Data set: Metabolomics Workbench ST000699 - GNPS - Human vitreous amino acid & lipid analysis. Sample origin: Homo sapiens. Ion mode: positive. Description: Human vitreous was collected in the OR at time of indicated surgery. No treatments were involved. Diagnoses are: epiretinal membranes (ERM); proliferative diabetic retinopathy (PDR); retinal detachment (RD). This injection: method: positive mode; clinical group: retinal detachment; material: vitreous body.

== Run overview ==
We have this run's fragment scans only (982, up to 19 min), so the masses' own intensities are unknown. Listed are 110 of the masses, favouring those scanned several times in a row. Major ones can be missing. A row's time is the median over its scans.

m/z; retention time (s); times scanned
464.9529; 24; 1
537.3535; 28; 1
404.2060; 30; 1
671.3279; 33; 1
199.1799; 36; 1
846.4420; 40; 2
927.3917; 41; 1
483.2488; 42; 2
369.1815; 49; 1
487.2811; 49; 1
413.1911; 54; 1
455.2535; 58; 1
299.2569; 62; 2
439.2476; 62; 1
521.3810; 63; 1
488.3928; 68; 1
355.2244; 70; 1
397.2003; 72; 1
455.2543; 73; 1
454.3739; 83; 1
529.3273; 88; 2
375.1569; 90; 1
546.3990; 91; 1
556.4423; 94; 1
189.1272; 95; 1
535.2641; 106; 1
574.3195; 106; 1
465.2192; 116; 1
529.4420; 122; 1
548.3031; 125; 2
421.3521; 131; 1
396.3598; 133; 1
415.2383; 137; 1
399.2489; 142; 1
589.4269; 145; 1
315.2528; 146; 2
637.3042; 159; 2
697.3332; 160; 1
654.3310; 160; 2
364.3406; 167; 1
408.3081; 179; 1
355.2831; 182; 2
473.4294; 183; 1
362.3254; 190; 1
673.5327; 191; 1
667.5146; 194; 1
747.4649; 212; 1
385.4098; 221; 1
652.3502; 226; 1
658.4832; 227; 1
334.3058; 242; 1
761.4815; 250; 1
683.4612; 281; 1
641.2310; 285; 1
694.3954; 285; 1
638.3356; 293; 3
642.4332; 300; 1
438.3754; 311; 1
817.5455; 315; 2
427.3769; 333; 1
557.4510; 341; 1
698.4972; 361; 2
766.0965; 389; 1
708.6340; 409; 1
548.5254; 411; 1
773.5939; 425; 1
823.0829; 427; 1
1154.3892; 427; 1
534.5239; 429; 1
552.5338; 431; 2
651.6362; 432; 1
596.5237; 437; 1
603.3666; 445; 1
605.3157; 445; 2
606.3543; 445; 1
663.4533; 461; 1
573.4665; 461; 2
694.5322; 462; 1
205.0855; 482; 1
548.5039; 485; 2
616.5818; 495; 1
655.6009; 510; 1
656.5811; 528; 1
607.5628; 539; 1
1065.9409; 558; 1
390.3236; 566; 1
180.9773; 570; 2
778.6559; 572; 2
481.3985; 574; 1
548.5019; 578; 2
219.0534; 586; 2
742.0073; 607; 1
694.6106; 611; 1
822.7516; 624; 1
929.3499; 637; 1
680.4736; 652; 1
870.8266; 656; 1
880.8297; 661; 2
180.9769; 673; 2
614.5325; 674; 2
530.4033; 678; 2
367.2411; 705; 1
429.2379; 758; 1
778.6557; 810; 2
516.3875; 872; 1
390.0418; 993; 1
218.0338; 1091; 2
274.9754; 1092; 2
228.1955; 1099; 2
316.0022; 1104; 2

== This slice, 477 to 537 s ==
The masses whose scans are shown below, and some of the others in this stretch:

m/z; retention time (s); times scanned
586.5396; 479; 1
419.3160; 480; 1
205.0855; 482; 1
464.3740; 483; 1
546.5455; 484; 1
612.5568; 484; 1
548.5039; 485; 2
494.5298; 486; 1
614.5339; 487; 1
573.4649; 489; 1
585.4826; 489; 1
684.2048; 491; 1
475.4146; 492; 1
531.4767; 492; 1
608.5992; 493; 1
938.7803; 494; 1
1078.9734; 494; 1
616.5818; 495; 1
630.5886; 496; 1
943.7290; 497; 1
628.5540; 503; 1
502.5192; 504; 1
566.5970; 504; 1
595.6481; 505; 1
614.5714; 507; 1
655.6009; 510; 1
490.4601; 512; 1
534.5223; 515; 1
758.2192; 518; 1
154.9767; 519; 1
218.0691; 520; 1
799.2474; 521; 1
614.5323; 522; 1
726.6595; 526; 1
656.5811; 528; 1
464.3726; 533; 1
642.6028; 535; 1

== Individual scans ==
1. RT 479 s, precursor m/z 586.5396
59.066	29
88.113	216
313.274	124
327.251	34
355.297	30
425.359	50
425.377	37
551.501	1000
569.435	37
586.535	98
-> Tentative composition C35H72NO5+.
Peaks: 313.274 C19H37O3+ | 551.501 C35H67O4+ (loss of H2O + NH3) | 586.535 C35H72NO5+ (precursor)

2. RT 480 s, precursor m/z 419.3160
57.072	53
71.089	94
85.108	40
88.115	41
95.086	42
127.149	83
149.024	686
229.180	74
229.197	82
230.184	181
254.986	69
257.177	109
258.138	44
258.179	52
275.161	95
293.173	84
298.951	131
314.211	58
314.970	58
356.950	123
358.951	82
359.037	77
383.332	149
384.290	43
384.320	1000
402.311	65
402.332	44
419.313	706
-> Likely formula C26H42O4 ([M+H]+, ion C26H43O4+).

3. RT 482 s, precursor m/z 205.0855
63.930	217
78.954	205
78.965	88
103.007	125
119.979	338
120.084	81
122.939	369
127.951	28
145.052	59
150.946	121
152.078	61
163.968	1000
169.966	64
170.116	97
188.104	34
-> Likely inorganic or metal-containing ion. Confidence 0.80.

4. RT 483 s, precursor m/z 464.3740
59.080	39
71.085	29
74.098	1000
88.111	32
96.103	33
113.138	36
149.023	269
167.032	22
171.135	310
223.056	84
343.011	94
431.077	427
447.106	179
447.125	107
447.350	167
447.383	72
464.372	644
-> Tentative composition C28H50NO4+. A better scan would help confirm this.

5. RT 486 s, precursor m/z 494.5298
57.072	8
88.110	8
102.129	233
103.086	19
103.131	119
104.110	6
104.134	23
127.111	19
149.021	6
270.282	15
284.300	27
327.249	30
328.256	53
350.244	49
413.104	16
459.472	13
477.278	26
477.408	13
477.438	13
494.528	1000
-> Small ions: 103.086 C4H11N2O+, 102.129 C6H16N+.

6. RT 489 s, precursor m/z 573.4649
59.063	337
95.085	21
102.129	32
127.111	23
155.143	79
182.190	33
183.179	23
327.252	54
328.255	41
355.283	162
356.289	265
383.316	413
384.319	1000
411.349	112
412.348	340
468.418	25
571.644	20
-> Tentative composition C35H66KO3+. Another ion of the same compound would help confirm this.

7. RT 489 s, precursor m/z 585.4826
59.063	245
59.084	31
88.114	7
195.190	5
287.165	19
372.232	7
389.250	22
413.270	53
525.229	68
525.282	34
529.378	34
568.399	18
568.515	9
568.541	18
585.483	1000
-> The ion is C33H65N2O6+. Another ion of the same compound would help confirm this.

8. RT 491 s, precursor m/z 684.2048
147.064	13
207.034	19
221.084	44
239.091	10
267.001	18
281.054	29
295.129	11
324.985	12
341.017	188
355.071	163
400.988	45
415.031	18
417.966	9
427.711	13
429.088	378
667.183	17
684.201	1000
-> Likely siloxane background ion. Confidence 0.95.

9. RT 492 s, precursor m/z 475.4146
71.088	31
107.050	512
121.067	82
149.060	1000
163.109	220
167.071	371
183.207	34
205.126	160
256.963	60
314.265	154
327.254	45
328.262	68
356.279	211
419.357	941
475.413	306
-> Tentative composition C31H55O3+. A better scan would help confirm this. Confidence 0.79.
Structure candidates for C31H54O3 [M+H]+, most likely first: octadecyl 3-(3-tert-butyl-4-hydroxyphenyl)propanoate, CCCCCCCCCCCCCCCCCCOC(=O)CCc1ccc(O)c(C(C)(C)C)c1: 0.07 | octadecyl 3-(2-tert-butyl-4-hydroxyphenyl)propanoate, CCCCCCCCCCCCCCCCCCOC(=O)CCc1ccc(O)cc1C(C)(C)C: 0.07 | CCCCC(C)CC(C)(C)c1cc(CCC(=O)OCC(C)(C)CCCC)cc(C(C)(C)C)c1O: 0.04 | CC(C)CCCCCCCCCCCOC(=O)CCc1cc(C(C)(C)C)c(O)c(C(C)(C)C)c1: 0.04 | tetradecyl 3-(3,5-ditert-butyl-4-hydroxyphenyl)propanoate, CCCCCCCCCCCCCCOC(=O)CCc1cc(C(C)(C)C)c(O)c(C(C)(C)C)c1: 0.03 | something else: 0.75
Peaks: 107.050 C7H7O+ | 149.060 C9H9O2+ | 167.071 C9H11O3+ | 475.413 C31H55O3+ (precursor)

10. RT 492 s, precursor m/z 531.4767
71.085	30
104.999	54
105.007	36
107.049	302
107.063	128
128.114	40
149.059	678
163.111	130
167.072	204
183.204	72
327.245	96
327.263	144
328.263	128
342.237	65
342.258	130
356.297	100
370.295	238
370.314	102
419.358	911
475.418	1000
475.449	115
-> The ion is C35H63O3+. A better scan would help confirm this.

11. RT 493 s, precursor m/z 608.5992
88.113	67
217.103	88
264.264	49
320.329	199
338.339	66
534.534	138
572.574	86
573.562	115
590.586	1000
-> Tentative composition C39H78NO3+. A better scan would help confirm this. Confidence 0.59.
Peaks: 572.574 C39H74NO+ (loss of 2 H2O) | 573.562 C39H73O2+ (loss of H2O + NH3) | 590.586 C39H76NO2+ (loss of H2O)

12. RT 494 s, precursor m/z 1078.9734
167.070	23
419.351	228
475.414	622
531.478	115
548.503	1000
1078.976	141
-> Tentative composition C70H128NO6+. Another ion of the same compound would help confirm this. Much of the strong signal is not assigned to this ion.

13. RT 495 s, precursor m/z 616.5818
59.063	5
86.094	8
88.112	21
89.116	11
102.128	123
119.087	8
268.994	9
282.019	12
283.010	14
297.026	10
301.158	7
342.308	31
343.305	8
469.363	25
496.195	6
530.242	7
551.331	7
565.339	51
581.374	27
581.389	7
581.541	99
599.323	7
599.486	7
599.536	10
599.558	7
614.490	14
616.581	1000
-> Small ions: 102.128 C6H16N+, 88.112 C5H14N+.

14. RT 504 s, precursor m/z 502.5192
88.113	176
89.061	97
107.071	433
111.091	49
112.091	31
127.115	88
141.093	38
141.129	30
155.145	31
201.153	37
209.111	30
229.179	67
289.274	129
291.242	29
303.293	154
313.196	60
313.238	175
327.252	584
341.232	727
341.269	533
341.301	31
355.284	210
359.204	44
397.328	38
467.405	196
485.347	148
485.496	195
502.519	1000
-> Tentative composition C31H68NO3+.

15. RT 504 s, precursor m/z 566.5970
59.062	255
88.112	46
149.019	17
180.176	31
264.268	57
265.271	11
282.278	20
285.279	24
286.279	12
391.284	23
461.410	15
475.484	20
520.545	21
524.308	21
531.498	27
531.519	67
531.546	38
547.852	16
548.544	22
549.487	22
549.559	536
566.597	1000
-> Likely inorganic or metal-containing ion. A better scan would help confirm this. Confidence 0.71.

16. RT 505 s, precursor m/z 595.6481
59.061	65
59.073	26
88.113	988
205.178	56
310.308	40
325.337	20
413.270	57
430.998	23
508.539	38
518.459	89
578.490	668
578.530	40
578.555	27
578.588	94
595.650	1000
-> Small ions: 88.113 C5H14N+, 59.061 C2H7N2+.

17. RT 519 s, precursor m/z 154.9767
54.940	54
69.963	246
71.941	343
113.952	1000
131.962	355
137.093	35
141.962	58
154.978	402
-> Likely inorganic or metal-containing ion. Confidence 0.80.

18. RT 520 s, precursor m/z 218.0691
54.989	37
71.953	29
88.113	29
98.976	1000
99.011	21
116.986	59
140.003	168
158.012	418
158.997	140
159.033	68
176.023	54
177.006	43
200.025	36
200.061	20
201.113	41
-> Likely calcium adduct ion: CaC7H16NO4+. Confidence 0.62.

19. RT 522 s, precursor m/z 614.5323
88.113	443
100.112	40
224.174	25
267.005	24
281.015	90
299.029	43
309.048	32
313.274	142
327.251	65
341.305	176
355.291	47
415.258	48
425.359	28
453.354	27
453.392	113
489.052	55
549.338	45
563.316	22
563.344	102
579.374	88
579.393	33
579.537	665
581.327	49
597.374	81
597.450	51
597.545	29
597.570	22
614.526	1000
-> Small ions: 100.112 C6H14N+, 88.113 C5H14N+.

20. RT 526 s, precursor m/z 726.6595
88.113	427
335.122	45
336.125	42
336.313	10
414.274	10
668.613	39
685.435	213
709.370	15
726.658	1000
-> Tentative composition C44H88NO6+. A better scan would help confirm this.

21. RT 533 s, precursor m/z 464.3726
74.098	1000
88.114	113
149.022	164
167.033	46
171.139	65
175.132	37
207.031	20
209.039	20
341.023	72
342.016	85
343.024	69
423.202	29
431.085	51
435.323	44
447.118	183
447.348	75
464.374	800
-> Tentative composition C28H50NO4+. A better scan would help confirm this. Much of the strong signal is not assigned to this ion.

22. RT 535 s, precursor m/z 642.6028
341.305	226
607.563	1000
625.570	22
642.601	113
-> Tentative composition C39H80NO5+.
Peaks: 341.305 C21H41O3+ | 607.563 C39H75O4+ (loss of H2O + NH3) | 642.601 C39H80NO5+ (precursor)

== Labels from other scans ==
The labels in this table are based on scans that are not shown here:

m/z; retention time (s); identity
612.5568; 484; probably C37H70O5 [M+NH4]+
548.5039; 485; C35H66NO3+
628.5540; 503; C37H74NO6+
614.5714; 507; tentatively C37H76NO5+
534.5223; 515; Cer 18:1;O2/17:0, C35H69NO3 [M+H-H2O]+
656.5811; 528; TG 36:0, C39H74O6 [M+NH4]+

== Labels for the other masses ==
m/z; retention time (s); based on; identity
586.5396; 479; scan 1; tentatively C35H72NO5+
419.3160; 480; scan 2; probably C26H42O4 [M+H]+
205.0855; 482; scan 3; probably an inorganic or metal-containing ion
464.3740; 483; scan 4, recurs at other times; tentatively C28H50NO4+ (perhaps background, or a peak's tail)
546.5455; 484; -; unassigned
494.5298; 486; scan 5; unassigned
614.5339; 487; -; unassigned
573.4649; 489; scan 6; tentatively C35H66KO3+
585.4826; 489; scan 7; probably C33H65N2O6+
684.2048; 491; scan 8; probably a siloxane background ion
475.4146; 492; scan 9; tentatively C31H55O3+
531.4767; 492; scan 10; probably C35H63O3+
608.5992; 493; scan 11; tentatively C39H78NO3+
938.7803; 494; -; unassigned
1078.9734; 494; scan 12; tentatively C70H128NO6+ (the spectrum may be mixed)
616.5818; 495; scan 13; unassigned
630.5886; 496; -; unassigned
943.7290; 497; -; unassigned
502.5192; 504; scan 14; tentatively C31H68NO3+
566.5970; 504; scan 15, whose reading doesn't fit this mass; unassigned
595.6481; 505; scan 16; unassigned
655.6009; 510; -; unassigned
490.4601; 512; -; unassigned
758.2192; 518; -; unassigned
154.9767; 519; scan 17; probably an inorganic or metal-containing ion
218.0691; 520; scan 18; probably a calcium adduct ion
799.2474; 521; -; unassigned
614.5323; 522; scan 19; unassigned
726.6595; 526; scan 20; tentatively C44H88NO6+
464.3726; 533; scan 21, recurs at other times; tentatively C28H50NO4+ (the spectrum may be mixed) (perhaps background, or a peak's tail)
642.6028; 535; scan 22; tentatively C39H80NO5+